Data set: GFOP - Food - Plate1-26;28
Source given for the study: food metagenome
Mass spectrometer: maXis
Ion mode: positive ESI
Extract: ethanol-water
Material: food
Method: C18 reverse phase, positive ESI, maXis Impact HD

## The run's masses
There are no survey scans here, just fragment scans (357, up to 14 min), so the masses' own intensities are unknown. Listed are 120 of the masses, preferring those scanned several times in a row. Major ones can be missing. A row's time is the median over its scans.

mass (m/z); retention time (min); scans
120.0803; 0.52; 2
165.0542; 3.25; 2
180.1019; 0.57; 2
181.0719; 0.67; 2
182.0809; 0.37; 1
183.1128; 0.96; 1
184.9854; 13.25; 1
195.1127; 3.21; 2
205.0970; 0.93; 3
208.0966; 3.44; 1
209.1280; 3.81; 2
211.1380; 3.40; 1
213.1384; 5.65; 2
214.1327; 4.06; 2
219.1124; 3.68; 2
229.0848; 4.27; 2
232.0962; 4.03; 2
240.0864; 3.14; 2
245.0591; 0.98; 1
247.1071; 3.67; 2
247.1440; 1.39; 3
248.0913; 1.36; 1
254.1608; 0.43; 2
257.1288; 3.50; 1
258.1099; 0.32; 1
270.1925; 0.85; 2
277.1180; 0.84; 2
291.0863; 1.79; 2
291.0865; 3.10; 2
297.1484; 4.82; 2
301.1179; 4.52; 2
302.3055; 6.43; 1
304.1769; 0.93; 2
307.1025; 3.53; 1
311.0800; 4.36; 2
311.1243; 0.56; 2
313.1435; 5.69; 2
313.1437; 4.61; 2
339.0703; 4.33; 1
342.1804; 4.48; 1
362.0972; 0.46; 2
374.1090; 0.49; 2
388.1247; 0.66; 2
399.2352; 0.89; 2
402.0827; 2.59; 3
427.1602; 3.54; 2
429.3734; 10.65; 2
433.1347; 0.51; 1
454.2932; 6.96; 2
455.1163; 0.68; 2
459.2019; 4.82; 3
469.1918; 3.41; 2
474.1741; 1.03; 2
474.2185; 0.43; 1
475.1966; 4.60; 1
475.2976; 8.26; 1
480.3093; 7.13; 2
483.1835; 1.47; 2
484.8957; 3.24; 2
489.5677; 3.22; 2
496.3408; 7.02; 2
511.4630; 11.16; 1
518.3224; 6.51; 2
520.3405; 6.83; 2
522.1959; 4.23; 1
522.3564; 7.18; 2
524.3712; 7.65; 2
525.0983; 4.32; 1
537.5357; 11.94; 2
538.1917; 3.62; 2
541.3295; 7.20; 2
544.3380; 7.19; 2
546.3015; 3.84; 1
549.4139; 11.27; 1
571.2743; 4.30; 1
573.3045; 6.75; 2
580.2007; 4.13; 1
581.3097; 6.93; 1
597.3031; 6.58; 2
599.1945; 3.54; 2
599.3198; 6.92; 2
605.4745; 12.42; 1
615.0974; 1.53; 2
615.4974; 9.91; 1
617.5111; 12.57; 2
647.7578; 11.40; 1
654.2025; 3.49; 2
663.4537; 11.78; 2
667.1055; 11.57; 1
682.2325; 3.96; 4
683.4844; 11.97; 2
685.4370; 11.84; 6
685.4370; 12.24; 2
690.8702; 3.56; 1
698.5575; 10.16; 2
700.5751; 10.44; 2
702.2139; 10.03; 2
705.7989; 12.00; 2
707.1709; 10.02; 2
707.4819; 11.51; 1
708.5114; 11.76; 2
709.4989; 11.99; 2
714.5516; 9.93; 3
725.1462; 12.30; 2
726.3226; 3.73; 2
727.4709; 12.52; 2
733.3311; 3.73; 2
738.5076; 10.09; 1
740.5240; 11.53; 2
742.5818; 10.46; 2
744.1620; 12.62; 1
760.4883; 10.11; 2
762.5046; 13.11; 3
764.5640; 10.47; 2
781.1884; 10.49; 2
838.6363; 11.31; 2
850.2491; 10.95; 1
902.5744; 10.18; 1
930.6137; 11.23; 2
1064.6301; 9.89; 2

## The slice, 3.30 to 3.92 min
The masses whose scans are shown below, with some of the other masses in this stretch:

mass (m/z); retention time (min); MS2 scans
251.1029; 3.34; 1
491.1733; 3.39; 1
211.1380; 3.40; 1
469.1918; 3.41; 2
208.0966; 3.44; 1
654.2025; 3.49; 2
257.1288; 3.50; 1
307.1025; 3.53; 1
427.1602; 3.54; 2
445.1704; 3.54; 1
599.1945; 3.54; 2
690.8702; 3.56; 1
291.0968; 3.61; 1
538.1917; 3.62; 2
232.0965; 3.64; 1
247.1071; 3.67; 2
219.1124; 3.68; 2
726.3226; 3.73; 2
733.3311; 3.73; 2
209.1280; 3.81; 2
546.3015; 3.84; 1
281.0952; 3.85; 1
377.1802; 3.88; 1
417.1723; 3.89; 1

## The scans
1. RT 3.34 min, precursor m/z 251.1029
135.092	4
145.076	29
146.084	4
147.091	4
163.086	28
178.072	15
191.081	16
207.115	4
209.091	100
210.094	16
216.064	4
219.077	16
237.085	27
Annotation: Ion C12H15N2O4+, likely [M+H]+ of C12H14N2O4; structure open.
Assigned peaks:
  135.092 C8H11N2+
  145.076 C9H9N2+
  163.086 C9H11N2O+ (C3H4O3 lost)
  178.072 C9H10N2O2+•
  191.081 C10H11N2O2+ (C2H4O2 lost)
  209.091 C10H13N2O3+ (C2H2O lost)
  219.077 C11H11N2O3+ (CH4O lost)
  237.085 C11H13N2O4+ (CH2 lost)
Structure candidates for C12H14N2O4 [M+H]+, most likely first:
  COC(=O)c1cc(N2CCCC2C(=O)O)ccn1: 0.17
  COC(=O)c1ccc(N2CCCC2C(=O)O)cn1 (in silico): 0.13
  other: 0.70

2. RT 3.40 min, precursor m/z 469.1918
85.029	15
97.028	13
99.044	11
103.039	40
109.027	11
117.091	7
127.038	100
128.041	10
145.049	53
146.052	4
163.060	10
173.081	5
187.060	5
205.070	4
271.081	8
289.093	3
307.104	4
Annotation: Ion C19H33O13+, likely [M+H]+ of C19H32O13; structure open. Class: Saccharolipids.
Assigned peaks:
  85.029 C4H5O2+
  97.028 C5H5O2+
  99.044 C5H7O2+
  103.039 C4H7O3+
  117.091 C6H13O2+
  127.038 C6H7O3+
  145.049 C6H9O4+
  163.060 C6H11O5+
  187.060 C8H11O5+
  205.070 C8H13O6+

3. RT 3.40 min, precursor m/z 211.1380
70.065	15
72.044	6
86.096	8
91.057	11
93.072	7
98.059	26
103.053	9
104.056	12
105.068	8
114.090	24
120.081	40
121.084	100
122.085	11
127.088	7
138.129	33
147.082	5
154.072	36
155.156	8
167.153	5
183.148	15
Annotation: No confident formula. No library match.

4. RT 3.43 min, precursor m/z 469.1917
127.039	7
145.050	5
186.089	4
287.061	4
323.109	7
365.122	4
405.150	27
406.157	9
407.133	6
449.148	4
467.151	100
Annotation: Composition C19H33O13+; not identified further. A better scan would help confirm this. Some main peaks are unassigned, so the spectrum may be mixed.

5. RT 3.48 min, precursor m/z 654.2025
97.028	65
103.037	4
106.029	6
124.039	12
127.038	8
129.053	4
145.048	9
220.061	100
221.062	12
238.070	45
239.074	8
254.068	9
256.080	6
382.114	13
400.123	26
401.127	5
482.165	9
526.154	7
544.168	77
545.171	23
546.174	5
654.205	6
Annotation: Best ion formula, uncertain: C29H36NO16+.
Assigned peaks:
  97.028 C5H5O2+
  106.029 C6H4NO+
  124.039 C6H6NO2+
  127.038 C6H7O3+
  220.061 C11H10NO4+
  238.070 C11H12NO5+
  256.080 C11H14NO6+
  382.114 C17H20NO9+
  400.123 C17H22NO10+
  482.165 C22H28NO11+
  526.154 C23H28NO13+
  544.168 C23H30NO14+
  654.205 C29H36NO16+ (precursor)

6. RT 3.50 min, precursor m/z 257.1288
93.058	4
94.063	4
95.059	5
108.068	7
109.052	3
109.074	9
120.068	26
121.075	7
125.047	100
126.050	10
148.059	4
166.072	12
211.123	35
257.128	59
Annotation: Composition C15H17N2O2+; not identified further. Class: Carboxylic acids and derivatives.
Assigned peaks:
  120.068 C7H8N2+•
  121.075 C7H9N2+
  125.047 C6H7NO2+•
  211.123 C14H15N2+ (CH2O2 lost)
  257.128 C15H17N2O2+ (precursor)

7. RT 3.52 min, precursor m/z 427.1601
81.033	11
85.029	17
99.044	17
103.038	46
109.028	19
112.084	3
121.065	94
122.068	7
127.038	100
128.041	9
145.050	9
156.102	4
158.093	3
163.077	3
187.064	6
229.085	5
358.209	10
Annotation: Composition C20H27O10+; not identified further.
Assigned peaks:
  81.033 C5H5O+
  85.029 C4H5O2+
  99.044 C5H7O2+
  103.038 C4H7O3+
  109.028 C6H5O2+
  121.065 C8H9O+
  127.038 C6H7O3+
  145.050 C6H9O4+
  229.085 C14H13O3+
Structure candidates for C20H28O11 [M+H-H2O]+, most likely first:
  CC(O)(CC(=O)O)CC(=O)OCC1OC(Oc2ccc(CCO)cc2)C(O)C(O)C1O: 0.21
  other: 0.79

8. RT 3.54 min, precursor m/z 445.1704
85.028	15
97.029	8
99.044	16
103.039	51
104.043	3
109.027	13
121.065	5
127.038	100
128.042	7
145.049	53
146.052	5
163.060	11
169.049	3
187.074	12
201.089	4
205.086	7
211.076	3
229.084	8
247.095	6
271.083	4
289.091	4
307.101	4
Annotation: Ion C20H29O11+, likely [M+H]+ of C20H28O11; structure open.
Assigned peaks:
  85.028 C4H5O2+
  97.029 C5H5O2+
  99.044 C5H7O2+
  103.039 C4H7O3+
  109.027 C6H5O2+
  121.065 C8H9O+
  127.038 C6H7O3+
  145.049 C6H9O4+
  163.060 C6H11O5+
  187.074 C12H11O2+
  205.086 C12H13O3+
  229.084 C14H13O3+
  247.095 C14H15O4+
Structure candidates for C20H28O11 [M+H]+, most likely first:
  CC(O)(CC(=O)O)CC(=O)OCC1OC(OCCc2ccc(O)cc2)C(O)C(O)C1O (in silico): 0.21
  CC(O)(CC(=O)O)CC(=O)OCC1OC(Oc2ccc(CCO)cc2)C(O)C(O)C1O: 0.04
  other: 0.75

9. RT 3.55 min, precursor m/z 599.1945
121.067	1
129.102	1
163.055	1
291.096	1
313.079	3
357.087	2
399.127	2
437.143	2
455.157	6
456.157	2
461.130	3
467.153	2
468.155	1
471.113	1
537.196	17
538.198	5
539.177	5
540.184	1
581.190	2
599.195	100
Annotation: Ion C25H36NaO15+, likely [M+Na]+ of C25H36O15; structure open.

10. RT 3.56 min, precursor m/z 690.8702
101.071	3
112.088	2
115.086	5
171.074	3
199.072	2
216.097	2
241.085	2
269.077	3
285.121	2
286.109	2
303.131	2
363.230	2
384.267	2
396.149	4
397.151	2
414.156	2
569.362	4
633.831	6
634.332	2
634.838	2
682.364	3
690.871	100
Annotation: By mass alone: 115.086 C5H11N2O+, 101.071 C4H9N2O+. No confident formula. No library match.

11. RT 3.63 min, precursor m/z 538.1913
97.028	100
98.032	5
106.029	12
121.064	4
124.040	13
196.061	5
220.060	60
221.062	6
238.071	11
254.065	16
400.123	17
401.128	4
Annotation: [M+H]+ of C25H31NO12; a weak lead is O=C(OCC1(O)COC(OC2C(Oc3ccc(CCO)cc3)OC(CO)C(O)C2O)C1O)c1cccnc1 or something close to it. Class: Organooxygen compounds.
Assigned peaks:
  97.028 C5H5O2+
  106.029 C6H4NO+
  121.064 C8H9O+
  124.040 C6H6NO2+
  220.060 C11H10NO4+
  238.071 C11H12NO5+
  254.065 C11H12NO6+
  400.123 C17H22NO10+

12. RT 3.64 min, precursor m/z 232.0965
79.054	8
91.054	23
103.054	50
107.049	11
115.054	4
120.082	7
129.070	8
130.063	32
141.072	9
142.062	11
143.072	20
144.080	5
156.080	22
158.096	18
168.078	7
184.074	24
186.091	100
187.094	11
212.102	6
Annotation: Ion C13H14NO3+, likely [M+H]+ of C13H13NO3; structure open. Class: Carboxylic acids and derivatives.
Assigned peaks:
  79.054 C6H7+
  91.054 C7H7+
  103.054 C8H7+
  107.049 C7H7O+
  115.054 C9H7+
  129.070 C10H9+
  143.072 C10H9N+•
  144.080 C10H10N+ (C3H4O3 lost)
  156.080 C11H10N+ (C2H4O3 lost)
  158.096 C11H12N+ (C2H2O3 lost)
  186.091 C12H12NO+ (CH2O2 lost)
Structure candidates for C13H13NO3 [M+H]+, most likely first:
  2-(furan-2-ylamino)-3-phenylpropanoic acid, O=C(O)C(Cc1ccccc1)Nc1ccco1: 0.14
  O=C(O)C(Cc1ccccc1)N1CC=CC1=O (in silico): 0.14
  2-(but-3-ynoylamino)-3-phenylpropanoic acid, C#CCC(=O)NC(Cc1ccccc1)C(=O)O: 0.03
  other: 0.69

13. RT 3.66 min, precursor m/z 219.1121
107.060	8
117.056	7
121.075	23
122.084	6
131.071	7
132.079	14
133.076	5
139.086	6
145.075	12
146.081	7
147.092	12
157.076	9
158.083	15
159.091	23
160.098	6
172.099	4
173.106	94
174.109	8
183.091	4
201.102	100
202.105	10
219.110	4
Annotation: Ion C12H15N2O2+, likely [M+H]+ of C12H14N2O2; structure open.
Assigned peaks:
  107.060 C6H7N2+
  121.075 C7H9N2+ (C5H6O2 lost)
  132.079 C9H10N+ (C3H5NO2 lost)
  133.076 C8H9N2+ (C4H6O2 lost)
  139.086 C7H11N2O+ (C5H4O lost)
  145.075 C9H9N2+ (C3H6O2 lost)
  147.092 C9H11N2+ (C3H4O2 lost)
  157.076 C10H9N2+ (C2H6O2 lost)
  158.083 C10H10N2+•
  159.091 C10H11N2+ (C2H4O2 lost)
  173.106 C11H13N2+ (CH2O2 lost)
  201.102 C12H13N2O+ (H2O lost)
  219.110 C12H15N2O2+ (precursor)
Structure candidates for C12H14N2O2 [M+H]+, most likely first:
  [5-[(3,6-dimethylpyrazin-2-yl)methyl]furan-2-yl]methanol, Cc1cnc(C)c(Cc2ccc(CO)o2)n1: 0.06
  [5-[(3,5-dimethylpyrazin-2-yl)methyl]furan-2-yl]methanol, Cc1cnc(Cc2ccc(CO)o2)c(C)n1: 0.05
  other: 0.89

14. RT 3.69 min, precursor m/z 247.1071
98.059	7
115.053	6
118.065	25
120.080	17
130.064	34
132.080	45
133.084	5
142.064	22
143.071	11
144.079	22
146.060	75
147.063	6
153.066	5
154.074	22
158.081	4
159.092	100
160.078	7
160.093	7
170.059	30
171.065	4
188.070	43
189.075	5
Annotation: Best ion formula, uncertain: C13H15N2O3+. This ion alone may not settle the call.
Assigned peaks:
  98.059 C5H8NO+
  115.053 C9H7+
  118.065 C8H8N+
  120.080 C8H10N+
  130.064 C9H8N+
  132.080 C9H10N+
  142.064 C10H8N+
  144.079 C10H10N+
  146.060 C9H8NO+
  153.066 C7H9N2O2+ (C6H6O lost)
  154.074 C7H10N2O2+•
  159.092 C10H11N2+ (C3H4O3 lost)
  170.059 C11H8NO+ (C2H7NO2 lost)
  188.070 C11H10NO2+ (C2H5NO lost)

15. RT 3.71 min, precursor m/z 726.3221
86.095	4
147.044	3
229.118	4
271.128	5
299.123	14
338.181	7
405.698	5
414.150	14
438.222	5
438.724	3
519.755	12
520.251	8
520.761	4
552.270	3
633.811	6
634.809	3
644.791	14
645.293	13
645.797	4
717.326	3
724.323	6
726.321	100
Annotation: By mass alone: 86.095 C5H12N+. Commonly read as 86.095 (leucine or isoleucine immonium), though other structures fit. No confident formula. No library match.

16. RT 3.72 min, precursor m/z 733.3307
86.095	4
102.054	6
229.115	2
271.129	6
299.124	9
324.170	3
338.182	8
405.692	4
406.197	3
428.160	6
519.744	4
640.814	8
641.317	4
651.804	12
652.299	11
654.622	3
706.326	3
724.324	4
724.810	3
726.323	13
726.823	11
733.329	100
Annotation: By mass alone: 102.054 C4H8NO2+, 86.095 C5H12N+. Commonly read as 86.095 (leucine or isoleucine immonium), though other structures fit. No confident formula. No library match.

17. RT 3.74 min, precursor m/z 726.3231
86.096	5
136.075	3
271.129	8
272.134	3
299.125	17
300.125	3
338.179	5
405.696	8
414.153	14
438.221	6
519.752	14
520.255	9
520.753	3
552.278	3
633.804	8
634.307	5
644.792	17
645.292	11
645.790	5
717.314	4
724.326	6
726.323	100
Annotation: By mass alone: 86.096 C5H12N+. Commonly read as 86.096 (leucine or isoleucine immonium), though other structures fit. No confident formula. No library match.

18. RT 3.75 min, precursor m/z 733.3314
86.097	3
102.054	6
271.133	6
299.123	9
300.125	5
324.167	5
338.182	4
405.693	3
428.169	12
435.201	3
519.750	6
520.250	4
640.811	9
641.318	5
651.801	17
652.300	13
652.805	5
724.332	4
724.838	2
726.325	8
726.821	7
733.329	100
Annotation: By mass alone: 102.054 C4H8NO2+, 86.097 C5H12N+. Commonly read as 86.097 (leucine or isoleucine immonium), though other structures fit. No confident formula. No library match.

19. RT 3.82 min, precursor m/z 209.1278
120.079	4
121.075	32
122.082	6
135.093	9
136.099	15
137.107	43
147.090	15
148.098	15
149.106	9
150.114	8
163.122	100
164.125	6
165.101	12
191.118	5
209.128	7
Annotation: Composition C11H17N2O2+; not identified further.
Assigned peaks:
  121.075 C7H9N2+ (C4H8O2 lost)
  136.099 C8H12N2+•
  137.107 C8H13N2+ (C3H4O2 lost)
  147.090 C9H11N2+ (C2H6O2 lost)
  148.098 C9H12N2+•
  149.106 C9H13N2+ (C2H4O2 lost)
  163.122 C10H15N2+ (CH2O2 lost)
  165.101 C9H13N2O+ (C2H4O lost)
  191.118 C11H15N2O+ (H2O lost)
  209.128 C11H17N2O2+ (precursor)

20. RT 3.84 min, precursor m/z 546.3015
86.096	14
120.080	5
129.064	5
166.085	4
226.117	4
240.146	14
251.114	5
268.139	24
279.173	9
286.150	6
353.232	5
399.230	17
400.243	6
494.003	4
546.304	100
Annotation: Ion C26H40N7O6+, likely [M+H]+ of C26H39N7O6; structure open. Class: Polypeptides.
Assigned peaks:
  86.096 C5H12N+
  120.080 C8H10N+
  166.085 C9H12NO2+
  268.139 C11H18N5O3+
  279.173 C20H23O+
  286.150 C11H20N5O4+
  399.230 C24H27N6+
  546.304 C26H40N7O6+ (precursor)
Structure candidates for C26H39N7O6 [M+H]+, most likely first:
  CC(C)CC(NC(=O)C(CCCNC(=N)N)NC(=O)C1CCC(=O)N1)C(=O)NC(Cc1ccccc1)C(=O)O (in silico): 0.09
  CCC(C)C(NC(=O)C(CCCNC(=N)N)NC(=O)C1CCC(=O)N1)C(=O)NC(Cc1ccccc1)C(=O)O (in silico): 0.08
  other: 0.83

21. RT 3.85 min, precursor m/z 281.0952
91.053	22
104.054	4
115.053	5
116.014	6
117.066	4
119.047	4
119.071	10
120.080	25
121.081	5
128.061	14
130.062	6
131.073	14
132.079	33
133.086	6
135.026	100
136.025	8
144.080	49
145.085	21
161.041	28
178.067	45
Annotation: Ion C13H17N2O3S+, likely [M+H]+ of C13H16N2O3S; structure open. Class: Carboxylic acids and derivatives.
Assigned peaks:
  115.053 C9H7+
  117.066 C4H9N2O2+
  119.071 C5H11O3+
  120.080 C8H10N+
  128.061 C10H8+•
  131.073 C9H9N+•
  135.026 C8H7S+
  144.080 C10H10N+
  161.041 C10H9S+
  178.067 C10H12NS+
Structure candidates for C13H16N2O3S [M+H]+, most likely first:
  O=C(O)CNC(=O)C1CSC(Cc2ccccc2)N1 (in silico): 0.20
  other: 0.80

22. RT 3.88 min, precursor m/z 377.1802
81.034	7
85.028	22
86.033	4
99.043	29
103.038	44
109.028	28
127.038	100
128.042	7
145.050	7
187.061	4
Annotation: Composition C17H29O9+; not identified further.
Assigned peaks:
  81.034 C5H5O+
  85.028 C4H5O2+
  99.043 C5H7O2+
  103.038 C4H7O3+
  109.028 C6H5O2+
  127.038 C6H7O3+
  187.061 C8H11O5+
Structure candidates for C17H30O10 [M+H-H2O]+, most likely first:
  CCCC(C)OC1OC(COC(=O)CC(C)(O)CC(=O)O)C(O)C(O)C1O: 0.11
  other: 0.89

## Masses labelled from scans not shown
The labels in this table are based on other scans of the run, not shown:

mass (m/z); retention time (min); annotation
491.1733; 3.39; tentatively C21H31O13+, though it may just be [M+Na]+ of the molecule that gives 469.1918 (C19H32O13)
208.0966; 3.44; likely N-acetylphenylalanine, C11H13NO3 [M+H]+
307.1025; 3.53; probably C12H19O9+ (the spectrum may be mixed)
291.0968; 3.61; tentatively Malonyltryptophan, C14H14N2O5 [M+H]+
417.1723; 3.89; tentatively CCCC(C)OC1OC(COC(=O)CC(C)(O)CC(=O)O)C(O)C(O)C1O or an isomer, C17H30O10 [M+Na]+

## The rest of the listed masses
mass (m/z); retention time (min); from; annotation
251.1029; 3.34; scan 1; probably C12H14N2O4 [M+H]+
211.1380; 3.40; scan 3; unlabelled
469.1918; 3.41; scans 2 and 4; probably C19H32O13 [M+H]+
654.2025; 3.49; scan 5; tentatively C29H36NO16+
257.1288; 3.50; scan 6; C15H17N2O2+
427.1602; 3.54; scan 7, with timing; probably [M+H-H2O]+ of the molecule that gives 445.1704 (C20H28O11)
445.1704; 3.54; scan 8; probably C20H28O11 [M+H]+
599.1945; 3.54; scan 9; probably C25H36O15 [M+Na]+
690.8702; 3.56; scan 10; unlabelled
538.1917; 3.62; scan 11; tentatively O=C(OCC1(O)COC(OC2C(Oc3ccc(CCO)cc3)OC(CO)C(O)C2O)C1O)c1cccnc1 or an isomer, C25H31NO12 [M+H]+
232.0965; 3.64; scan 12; probably C13H13NO3 [M+H]+
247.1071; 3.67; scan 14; tentatively C13H15N2O3+
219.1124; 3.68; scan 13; probably C12H14N2O2 [M+H]+
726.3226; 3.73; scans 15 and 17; unlabelled
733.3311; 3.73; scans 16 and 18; unlabelled
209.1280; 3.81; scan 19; C11H17N2O2+
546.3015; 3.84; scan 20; probably C26H39N7O6 [M+H]+
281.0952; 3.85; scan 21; probably C13H16N2O3S [M+H]+
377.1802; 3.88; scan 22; C17H29O9+

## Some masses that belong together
- At 3.54 min, 2 masses probably come from one molecule, C20H28O11: 445.1704 [M+H]+ and 427.1602 [M+H-H2O]+.